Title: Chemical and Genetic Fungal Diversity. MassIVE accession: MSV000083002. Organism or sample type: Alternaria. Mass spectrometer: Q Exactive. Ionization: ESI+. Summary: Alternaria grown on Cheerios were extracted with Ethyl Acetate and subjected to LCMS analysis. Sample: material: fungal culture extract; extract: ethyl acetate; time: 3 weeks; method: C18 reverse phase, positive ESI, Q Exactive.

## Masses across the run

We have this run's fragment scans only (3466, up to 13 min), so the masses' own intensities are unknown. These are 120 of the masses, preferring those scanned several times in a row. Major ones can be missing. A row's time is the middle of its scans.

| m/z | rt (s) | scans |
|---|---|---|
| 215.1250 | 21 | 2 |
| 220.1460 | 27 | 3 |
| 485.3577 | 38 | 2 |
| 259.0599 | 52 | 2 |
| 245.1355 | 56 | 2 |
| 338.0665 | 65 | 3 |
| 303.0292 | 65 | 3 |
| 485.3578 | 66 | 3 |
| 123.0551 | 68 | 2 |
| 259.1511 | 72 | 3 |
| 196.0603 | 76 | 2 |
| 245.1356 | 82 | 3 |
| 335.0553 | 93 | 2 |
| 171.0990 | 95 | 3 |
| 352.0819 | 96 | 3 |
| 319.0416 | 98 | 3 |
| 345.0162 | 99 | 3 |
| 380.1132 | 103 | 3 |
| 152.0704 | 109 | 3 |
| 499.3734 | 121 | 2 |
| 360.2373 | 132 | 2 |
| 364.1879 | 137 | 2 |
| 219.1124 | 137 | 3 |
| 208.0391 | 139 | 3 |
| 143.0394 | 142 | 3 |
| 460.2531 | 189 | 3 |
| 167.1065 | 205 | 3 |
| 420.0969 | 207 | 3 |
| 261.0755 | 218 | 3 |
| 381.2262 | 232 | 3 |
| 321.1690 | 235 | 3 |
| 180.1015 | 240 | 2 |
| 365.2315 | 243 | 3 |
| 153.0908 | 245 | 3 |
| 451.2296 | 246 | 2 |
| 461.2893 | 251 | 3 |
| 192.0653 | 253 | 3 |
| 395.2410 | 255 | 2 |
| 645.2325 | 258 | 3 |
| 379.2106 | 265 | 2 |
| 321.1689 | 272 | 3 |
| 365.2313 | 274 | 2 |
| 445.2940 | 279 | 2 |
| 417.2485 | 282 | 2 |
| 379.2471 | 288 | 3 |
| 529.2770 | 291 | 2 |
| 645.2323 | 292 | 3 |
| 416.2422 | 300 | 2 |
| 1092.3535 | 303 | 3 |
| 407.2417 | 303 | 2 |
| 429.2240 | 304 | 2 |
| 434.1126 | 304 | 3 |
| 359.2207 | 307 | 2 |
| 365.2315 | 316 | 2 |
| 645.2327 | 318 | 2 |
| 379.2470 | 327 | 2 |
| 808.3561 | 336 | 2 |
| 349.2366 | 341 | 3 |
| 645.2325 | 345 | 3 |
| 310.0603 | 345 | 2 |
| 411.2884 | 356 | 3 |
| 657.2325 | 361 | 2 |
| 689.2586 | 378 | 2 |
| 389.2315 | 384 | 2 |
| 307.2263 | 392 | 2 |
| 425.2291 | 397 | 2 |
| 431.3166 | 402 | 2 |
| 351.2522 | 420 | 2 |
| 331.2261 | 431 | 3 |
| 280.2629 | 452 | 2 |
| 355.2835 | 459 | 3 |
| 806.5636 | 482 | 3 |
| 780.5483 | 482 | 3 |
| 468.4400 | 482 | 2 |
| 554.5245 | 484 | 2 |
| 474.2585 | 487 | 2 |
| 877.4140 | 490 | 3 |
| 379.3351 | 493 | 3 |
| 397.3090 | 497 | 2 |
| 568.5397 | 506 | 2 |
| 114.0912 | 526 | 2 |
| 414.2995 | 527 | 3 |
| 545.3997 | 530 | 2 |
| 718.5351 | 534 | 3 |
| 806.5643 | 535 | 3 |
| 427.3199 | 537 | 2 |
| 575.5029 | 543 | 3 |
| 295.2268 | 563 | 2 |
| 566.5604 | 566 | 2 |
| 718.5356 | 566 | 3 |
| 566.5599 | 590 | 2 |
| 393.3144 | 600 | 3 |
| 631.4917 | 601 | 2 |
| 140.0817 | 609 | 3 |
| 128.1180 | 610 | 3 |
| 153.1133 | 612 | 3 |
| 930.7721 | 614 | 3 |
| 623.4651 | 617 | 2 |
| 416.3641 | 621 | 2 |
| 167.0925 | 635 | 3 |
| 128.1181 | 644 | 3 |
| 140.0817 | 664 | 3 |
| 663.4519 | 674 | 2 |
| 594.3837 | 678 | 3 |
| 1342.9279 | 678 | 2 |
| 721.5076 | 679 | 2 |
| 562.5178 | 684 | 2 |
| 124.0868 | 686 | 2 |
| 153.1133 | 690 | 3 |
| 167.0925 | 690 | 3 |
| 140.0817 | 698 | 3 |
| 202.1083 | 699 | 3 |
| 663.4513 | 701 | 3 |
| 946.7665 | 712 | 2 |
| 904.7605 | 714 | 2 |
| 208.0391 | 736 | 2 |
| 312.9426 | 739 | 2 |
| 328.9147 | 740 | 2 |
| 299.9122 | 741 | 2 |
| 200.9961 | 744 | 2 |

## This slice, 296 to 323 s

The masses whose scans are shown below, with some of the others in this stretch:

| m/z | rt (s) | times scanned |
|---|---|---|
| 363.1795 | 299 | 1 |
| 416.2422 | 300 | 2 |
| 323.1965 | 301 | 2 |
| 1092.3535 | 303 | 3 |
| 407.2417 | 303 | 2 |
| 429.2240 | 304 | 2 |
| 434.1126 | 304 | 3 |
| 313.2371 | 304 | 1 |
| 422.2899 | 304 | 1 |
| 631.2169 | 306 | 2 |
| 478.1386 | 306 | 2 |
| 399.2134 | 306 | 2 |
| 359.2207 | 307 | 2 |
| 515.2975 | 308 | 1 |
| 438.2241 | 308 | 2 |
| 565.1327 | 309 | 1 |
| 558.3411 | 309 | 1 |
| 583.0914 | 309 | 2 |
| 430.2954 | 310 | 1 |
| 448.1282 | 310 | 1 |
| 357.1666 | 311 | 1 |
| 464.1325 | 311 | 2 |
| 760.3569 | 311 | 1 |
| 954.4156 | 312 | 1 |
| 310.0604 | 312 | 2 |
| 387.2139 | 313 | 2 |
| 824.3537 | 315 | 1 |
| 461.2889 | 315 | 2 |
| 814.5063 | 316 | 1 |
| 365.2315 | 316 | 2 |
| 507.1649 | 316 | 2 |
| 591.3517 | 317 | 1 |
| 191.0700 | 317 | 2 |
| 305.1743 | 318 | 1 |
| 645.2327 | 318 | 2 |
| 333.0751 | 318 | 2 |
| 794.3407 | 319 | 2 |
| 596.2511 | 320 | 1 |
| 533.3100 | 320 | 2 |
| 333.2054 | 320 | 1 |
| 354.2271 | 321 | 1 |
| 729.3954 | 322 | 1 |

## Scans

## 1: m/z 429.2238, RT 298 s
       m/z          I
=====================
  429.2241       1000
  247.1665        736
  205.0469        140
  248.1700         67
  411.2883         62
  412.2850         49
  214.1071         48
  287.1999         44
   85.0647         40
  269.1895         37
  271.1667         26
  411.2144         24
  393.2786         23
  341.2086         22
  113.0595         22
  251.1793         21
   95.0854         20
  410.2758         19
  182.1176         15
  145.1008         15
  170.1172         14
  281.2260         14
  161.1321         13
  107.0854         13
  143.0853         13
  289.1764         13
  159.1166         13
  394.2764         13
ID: Ion formula probably C23H34NaO6+.
Peak assignments:
429.2241 = precursor
287.1999 = C19H27O2+
269.1895 = C19H25O+
247.1665 = C14H24NaO2+
205.0469 = C9H10NaO4+
85.0647 = C5H9O+

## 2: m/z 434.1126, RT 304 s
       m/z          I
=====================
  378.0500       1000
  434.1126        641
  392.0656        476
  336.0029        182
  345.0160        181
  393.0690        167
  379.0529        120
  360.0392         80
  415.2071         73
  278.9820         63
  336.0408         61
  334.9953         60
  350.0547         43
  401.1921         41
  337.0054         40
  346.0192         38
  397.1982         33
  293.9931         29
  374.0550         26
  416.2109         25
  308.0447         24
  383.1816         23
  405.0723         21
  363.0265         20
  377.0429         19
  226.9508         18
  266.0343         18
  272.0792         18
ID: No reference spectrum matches. No confident formula. Neutral losses: C3H6 to 392.0656, C4H8 to 378.0500.

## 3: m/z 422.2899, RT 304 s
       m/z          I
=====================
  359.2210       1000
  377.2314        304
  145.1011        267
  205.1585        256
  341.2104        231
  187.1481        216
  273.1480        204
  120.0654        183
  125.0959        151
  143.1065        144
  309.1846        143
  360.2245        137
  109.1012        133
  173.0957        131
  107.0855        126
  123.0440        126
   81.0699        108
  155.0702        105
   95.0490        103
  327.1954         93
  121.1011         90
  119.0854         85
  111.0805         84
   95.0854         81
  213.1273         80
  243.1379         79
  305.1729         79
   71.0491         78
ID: C24H40NO5+; most likely C24H36O5 as [M+NH4]+. No structure assigned.
Peak assignments:
377.2314 = C22H33O5+ loss of C2H7N
359.2210 = C22H31O4+
341.2104 = C22H29O3+
327.1954 = C21H27O3+
309.1846 = C21H25O2+
213.1273 = C15H17O+
205.1585 = C14H21O+
187.1481 = C14H19+
173.0957 = C12H13O+
155.0702 = C8H11O3+
145.1011 = C11H13+
143.1065 = C8H15O2+
125.0959 = C8H13O+
123.0440 = C7H7O2+
121.1011 = C9H13+
119.0854 = C9H11+
111.0805 = C7H11O+
109.1012 = C8H13+
107.0855 = C8H11+
95.0854 = C7H11+
95.0490 = C6H7O+
81.0699 = C6H9+
71.0491 = C4H7O+

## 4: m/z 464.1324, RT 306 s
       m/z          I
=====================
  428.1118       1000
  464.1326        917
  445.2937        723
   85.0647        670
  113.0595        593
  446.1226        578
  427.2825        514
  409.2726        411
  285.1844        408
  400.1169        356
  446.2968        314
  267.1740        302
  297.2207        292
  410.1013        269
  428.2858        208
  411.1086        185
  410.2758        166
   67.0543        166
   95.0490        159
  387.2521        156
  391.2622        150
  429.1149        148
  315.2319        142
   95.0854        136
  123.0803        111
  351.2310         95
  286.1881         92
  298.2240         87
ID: C25H22NO8+; most likely C25H21NO8 as [M+H]+. No structure assigned.
Peak assignments:
464.1326 = precursor
446.1226 = C25H20NO7+ loss of H2O
428.1118 = C25H18NO6+ loss of 2 H2O
411.1086 = C25H17NO5+•
410.1013 = C25H16NO5+ loss of 3 H2O
400.1169 = C24H18NO5+ loss of CH2O2 + H2O
123.0803 = C8H11O+
113.0595 = C6H9O2+
95.0854 = C7H11+
95.0490 = C6H7O+
85.0647 = C5H9O+
67.0543 = C5H7+
Structure candidates for C25H21NO8 [M+H]+, most likely first:
Cc1cc2cc3c(c(O)c2c(=O)[nH]1)-c1c(c(O)c2oc4c(c(=O)c2c1O)C(O)CCC4O)CC3 (in silico) (5%)
COc1c2c(c(O)c3c(=O)c4c(oc13)C(O)CCC4O)-c1c(cc3cc[nH]c(=O)c3c1O)CC2 (in silico) (5%)
something else (90%)

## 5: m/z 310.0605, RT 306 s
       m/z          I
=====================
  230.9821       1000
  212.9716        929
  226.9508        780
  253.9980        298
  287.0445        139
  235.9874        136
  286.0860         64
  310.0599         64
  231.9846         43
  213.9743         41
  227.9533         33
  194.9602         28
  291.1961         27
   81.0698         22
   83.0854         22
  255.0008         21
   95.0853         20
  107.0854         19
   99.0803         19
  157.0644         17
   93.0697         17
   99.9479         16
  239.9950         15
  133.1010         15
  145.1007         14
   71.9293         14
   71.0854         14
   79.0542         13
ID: Reads as inorganic or metal-containing ion.

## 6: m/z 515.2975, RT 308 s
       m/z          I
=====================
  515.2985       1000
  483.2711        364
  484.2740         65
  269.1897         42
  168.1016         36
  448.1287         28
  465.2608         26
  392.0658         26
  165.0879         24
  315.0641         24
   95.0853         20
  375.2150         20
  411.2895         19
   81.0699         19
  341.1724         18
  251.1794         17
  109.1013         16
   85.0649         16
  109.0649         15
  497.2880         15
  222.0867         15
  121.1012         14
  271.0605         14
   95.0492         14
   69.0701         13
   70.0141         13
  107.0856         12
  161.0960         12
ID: C28H44NaO7+; most likely C28H44O7 as [M+Na]+. No structure assigned.
Peak assignments:
515.2985 = precursor
497.2880 = C28H42NaO6+ loss of H2O
483.2711 = C27H40NaO6+ loss of CH4O
411.2895 = C27H39O3+
341.1724 = C19H26NaO4+
269.1897 = C19H25O+
251.1794 = C19H23+
165.0879 = C8H14NaO2+
109.1013 = C8H13+
109.0649 = C7H9O+
95.0853 = C7H11+
85.0649 = C5H9O+
81.0699 = C6H9+

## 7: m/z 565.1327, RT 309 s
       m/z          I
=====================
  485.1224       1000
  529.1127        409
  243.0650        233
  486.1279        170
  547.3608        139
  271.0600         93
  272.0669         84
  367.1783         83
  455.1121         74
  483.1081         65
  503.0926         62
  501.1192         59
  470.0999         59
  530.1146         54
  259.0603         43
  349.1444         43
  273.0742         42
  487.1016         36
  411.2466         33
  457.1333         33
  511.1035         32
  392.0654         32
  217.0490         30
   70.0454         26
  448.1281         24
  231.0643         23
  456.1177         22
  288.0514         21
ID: C29H25O12+; most likely C29H24O12 as [M+H]+. No structure assigned.
Peak assignments:
529.1127 = C29H21O10+ loss of 2 H2O
501.1192 = C28H21O9+ loss of CH2O2 + H2O
485.1224 = C28H21O8+ loss of CH4O4
483.1081 = C28H19O8+
455.1121 = C27H19O7+
271.0600 = C15H11O5+
259.0603 = C14H11O5+
243.0650 = C14H11O4+
Structure candidates for C29H24O12 [M+H]+, most likely first:
COc1cc(O)c(C(=O)O)c(-c2c(C)cc(O)c(O)c2-c2c(O)c(O)cc(C)c2-c2cc(O)cc(O)c2C(=O)O)c1 (in silico) (13%)
something else (87%)

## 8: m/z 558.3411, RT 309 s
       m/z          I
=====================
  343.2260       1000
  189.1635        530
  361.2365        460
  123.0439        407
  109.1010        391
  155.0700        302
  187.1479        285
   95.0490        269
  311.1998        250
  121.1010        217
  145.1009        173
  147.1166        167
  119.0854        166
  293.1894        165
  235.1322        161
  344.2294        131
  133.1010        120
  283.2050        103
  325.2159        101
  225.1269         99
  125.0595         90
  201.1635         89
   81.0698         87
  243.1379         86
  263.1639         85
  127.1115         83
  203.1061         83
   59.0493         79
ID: Ion formula probably C32H48NO7+. A better scan would help confirm this.
Peak assignments:
361.2365 = C22H33O4+
343.2260 = C22H31O3+
325.2159 = C22H29O2+
311.1998 = C21H27O2+
293.1894 = C21H25O+
283.2050 = C20H27O+
263.1639 = C16H23O3+
243.1379 = C16H19O2+
235.1322 = C14H19O3+
225.1269 = C16H17O+
203.1061 = C13H15O2+
201.1635 = C15H21+
189.1635 = C14H21+
187.1479 = C14H19+
155.0700 = C8H11O3+
147.1166 = C11H15+
145.1009 = C11H13+
133.1010 = C10H13+
127.1115 = C8H15O+
125.0595 = C7H9O2+
123.0439 = C7H7O2+
121.1010 = C9H13+
119.0854 = C9H11+
109.1010 = C8H13+
95.0490 = C6H7O+
81.0698 = C6H9+
59.0493 = C3H7O+

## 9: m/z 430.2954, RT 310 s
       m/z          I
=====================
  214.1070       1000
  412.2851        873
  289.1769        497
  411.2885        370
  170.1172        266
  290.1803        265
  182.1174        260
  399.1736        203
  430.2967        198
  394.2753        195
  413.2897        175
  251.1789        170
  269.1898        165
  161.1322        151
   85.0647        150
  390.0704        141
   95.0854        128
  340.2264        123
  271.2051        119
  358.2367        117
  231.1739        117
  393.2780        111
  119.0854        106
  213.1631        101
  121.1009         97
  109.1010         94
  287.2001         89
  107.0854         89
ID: Tentatively CCC(C)c1c(O)c(C(=O)C2C3C(C)CC(C)CC3C=CC2C2(C)OC2C)c(O)n1C (C26H39NO4, [M+H]+).
Peak assignments:
430.2967 = precursor
412.2851 = C26H38NO3+ loss of H2O
358.2367 = C22H32NO3+ loss of C4H8O
340.2264 = C22H30NO2+ loss of C4H10O2
287.2001 = C19H27O2+
271.2051 = C19H27O+
269.1898 = C19H25O+
251.1789 = C19H23+
231.1739 = C16H23O+
214.1070 = C10H16NO4+
213.1631 = C16H21+
182.1174 = C10H16NO2+
170.1172 = C9H16NO2+
161.1322 = C12H17+
121.1009 = C9H13+
119.0854 = C9H11+
109.1010 = C8H13+
107.0854 = C8H11+
95.0854 = C7H11+
85.0647 = C5H9O+
Structure candidates for C26H39NO4 [M+H]+, most likely first:
CCC(C)c1c(O)c(C(=O)C2C3C(C)CC(C)CC3C=CC2C2(C)OC2C)c(O)n1C (53%)
C=C(C(C)O)C1C=CC2CC(C)CC(C)C2C1C(O)=C1C(=O)C(C(C)CC)N(C)C1=O (6%)
CC1=CC2CC(C)CC(C)C2C(C(=O)C2=C(O)C(C(C)C)N(C)C2=O)C1C1(C)OC1C (5%)
CC(C)CC1C(=O)C(=C(O)C2C3C(C)CC(C)CC3C=CC2C2(C)OC2C)C(=O)N1C (3%)
something else (33%)

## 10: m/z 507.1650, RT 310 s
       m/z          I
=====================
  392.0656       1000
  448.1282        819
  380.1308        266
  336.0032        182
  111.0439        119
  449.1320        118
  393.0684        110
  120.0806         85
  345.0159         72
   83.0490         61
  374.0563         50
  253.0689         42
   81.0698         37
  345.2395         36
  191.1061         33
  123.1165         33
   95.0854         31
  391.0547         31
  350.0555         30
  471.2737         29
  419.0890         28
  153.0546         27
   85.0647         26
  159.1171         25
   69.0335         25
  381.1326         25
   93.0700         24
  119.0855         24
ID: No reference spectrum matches. No confident formula. Low-mass fragments fit 120.0806 C8H10N+, 111.0439 C6H7O2+, 83.0490 C5H7O+.

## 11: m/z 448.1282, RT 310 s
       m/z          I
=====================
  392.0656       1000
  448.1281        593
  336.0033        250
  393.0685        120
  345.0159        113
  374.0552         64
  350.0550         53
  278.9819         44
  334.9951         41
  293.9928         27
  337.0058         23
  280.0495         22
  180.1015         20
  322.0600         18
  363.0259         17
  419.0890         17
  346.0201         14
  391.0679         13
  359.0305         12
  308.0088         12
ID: Reads as metal adduct ion.

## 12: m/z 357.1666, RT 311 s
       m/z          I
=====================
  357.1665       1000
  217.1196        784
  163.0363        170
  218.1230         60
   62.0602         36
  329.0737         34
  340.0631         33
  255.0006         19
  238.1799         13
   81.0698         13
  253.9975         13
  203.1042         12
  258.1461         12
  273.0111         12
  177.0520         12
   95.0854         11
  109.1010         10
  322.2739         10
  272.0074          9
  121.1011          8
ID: C19H26NaO5+; most likely C19H26O5 as [M+Na]+. No structure assigned.
Peak assignments:
357.1665 = precursor
217.1196 = C12H18NaO2+
163.0363 = C7H8NaO3+

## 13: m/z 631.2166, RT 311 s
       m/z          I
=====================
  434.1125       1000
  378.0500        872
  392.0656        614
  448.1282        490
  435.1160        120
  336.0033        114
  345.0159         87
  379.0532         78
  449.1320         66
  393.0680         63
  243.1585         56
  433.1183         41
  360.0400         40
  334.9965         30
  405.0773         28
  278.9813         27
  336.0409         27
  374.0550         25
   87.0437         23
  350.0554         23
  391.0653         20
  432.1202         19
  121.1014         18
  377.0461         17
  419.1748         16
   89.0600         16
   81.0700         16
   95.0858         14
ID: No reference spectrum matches. No confident formula.

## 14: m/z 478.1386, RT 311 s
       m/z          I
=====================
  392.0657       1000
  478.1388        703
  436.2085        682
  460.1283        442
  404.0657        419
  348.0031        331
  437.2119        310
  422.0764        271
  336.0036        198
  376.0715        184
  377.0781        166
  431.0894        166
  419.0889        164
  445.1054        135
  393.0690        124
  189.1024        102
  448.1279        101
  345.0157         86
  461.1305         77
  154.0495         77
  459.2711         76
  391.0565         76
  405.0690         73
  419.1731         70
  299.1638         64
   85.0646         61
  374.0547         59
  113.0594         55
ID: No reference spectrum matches. No confident formula. Neutral losses: H2O to 460.1283, CH2O to 448.1279, C4H8 to 422.0764. Low-mass fragments fit 154.0495 C7H8NO3+, 113.0594 C6H9O2+, 85.0646 C5H9O+.

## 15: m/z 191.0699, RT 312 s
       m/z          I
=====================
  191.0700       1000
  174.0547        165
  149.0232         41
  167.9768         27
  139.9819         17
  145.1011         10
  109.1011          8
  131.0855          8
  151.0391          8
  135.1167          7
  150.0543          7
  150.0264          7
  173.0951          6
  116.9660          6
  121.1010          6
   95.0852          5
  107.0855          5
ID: Probably not a sample metabolite as such: calcium adduct ion, CaC5H15N2O3+.

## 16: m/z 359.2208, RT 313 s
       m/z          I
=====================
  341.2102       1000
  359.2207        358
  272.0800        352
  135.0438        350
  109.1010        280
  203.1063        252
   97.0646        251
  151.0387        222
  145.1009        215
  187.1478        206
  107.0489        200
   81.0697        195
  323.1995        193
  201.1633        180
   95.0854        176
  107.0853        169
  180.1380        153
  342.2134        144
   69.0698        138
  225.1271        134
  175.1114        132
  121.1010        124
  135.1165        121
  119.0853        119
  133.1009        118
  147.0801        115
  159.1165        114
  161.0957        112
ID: C22H31O4+; most likely C22H30O4 as [M+H]+. No structure assigned.
Peak assignments:
359.2207 = precursor
341.2102 = C22H29O3+ loss of H2O
323.1995 = C22H27O2+ loss of 2 H2O
225.1271 = C16H17O+
203.1063 = C13H15O2+
201.1633 = C15H21+
187.1478 = C14H19+
175.1114 = C12H15O+
161.0957 = C11H13O+
159.1165 = C12H15+
151.0387 = C8H7O3+
147.0801 = C10H11O+
145.1009 = C11H13+
135.1165 = C10H15+
135.0438 = C8H7O2+
133.1009 = C10H13+
121.1010 = C9H13+
119.0853 = C9H11+
109.1010 = C8H13+
107.0853 = C8H11+
107.0489 = C7H7O+
97.0646 = C6H9O+
95.0854 = C7H11+
81.0697 = C6H9+
69.0698 = C5H9+

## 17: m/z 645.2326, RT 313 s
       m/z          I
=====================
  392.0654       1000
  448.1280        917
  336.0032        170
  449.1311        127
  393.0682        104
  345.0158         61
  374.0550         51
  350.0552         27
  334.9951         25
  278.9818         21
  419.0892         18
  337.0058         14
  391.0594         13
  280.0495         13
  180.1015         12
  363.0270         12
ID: Ion formula probably C33H39O13+. What was isolated is the M+2 isotope of that ion.

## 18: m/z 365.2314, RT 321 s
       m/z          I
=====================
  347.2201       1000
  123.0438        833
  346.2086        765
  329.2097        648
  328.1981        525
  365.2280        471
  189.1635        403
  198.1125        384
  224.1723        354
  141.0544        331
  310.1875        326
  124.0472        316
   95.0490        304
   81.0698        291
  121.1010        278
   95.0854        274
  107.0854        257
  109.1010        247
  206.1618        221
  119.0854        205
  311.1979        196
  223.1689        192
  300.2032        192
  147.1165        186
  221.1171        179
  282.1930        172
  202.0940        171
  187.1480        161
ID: C21H33O5+; most likely C21H32O5 as [M+H]+. No structure assigned.
Peak assignments:
365.2280 = precursor
347.2201 = C21H31O4+ loss of H2O
329.2097 = C21H29O3+ loss of 2 H2O
223.1689 = C14H23O2+
221.1171 = C13H17O3+
189.1635 = C14H21+
187.1480 = C14H19+
147.1165 = C11H15+
141.0544 = C7H9O3+
123.0438 = C7H7O2+
121.1010 = C9H13+
119.0854 = C9H11+
109.1010 = C8H13+
107.0854 = C8H11+
95.0854 = C7H11+
95.0490 = C6H7O+
81.0698 = C6H9+

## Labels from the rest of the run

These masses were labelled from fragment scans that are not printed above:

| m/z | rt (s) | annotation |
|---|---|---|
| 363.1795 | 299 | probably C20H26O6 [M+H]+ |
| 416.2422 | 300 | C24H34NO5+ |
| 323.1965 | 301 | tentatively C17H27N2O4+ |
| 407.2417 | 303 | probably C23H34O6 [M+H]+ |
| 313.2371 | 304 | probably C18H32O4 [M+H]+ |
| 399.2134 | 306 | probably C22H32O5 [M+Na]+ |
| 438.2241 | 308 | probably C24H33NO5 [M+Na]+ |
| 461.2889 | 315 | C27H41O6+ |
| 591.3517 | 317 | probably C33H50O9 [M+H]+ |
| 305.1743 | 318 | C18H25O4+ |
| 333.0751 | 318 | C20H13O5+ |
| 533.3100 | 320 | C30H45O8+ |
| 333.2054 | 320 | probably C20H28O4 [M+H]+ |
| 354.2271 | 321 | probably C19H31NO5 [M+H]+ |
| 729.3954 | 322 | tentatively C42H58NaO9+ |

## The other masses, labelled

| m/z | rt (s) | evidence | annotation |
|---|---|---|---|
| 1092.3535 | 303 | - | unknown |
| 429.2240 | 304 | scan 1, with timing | probably [M+Na]+ of the molecule that gives 407.2417 (C23H34O6) |
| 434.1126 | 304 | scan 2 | unknown |
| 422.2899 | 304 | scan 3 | probably C24H36O5 [M+NH4]+ |
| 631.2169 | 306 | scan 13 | unknown |
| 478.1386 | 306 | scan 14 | unknown |
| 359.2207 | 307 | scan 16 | probably C22H30O4 [M+H]+ |
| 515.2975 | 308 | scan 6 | probably C28H44O7 [M+Na]+ |
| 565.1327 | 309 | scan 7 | probably C29H24O12 [M+H]+ |
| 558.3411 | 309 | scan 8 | tentatively C32H48NO7+ |
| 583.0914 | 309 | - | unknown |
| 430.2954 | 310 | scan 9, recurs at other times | tentatively CCC(C)c1c(O)c(C(=O)C2C3C(C)CC(C)CC3C=CC2C2(C)OC2C)c(O)n1C, C26H39NO4 [M+H]+ (perhaps background, or a peak's tail) |
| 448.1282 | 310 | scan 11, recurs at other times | probably a metal adduct ion (perhaps background, or a peak's tail) |
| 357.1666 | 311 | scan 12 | probably C19H26O5 [M+Na]+ |
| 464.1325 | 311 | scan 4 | probably C25H21NO8 [M+H]+ |
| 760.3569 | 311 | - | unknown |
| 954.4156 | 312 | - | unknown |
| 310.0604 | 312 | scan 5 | probably an inorganic or metal-containing ion |
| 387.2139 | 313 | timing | probably [M+Na]+ of the molecule that gives 365.2315 (C21H32O5) |
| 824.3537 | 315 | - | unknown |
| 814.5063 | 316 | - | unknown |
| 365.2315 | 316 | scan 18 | probably C21H32O5 [M+H]+ |
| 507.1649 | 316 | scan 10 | unknown |
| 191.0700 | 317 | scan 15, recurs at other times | probably a calcium adduct ion (perhaps background, or a peak's tail) |
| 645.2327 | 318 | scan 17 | perhaps an isotope peak of C33H39O13+ |
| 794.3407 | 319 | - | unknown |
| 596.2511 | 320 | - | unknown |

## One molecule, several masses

- At 303 s, 2 masses probably come from one molecule, C23H34O6: 407.2417 [M+H]+ and 429.2240 [M+Na]+.
- At 316 s, 2 masses probably come from one molecule, C21H32O5: 365.2315 [M+H]+ and 387.2139 [M+Na]+.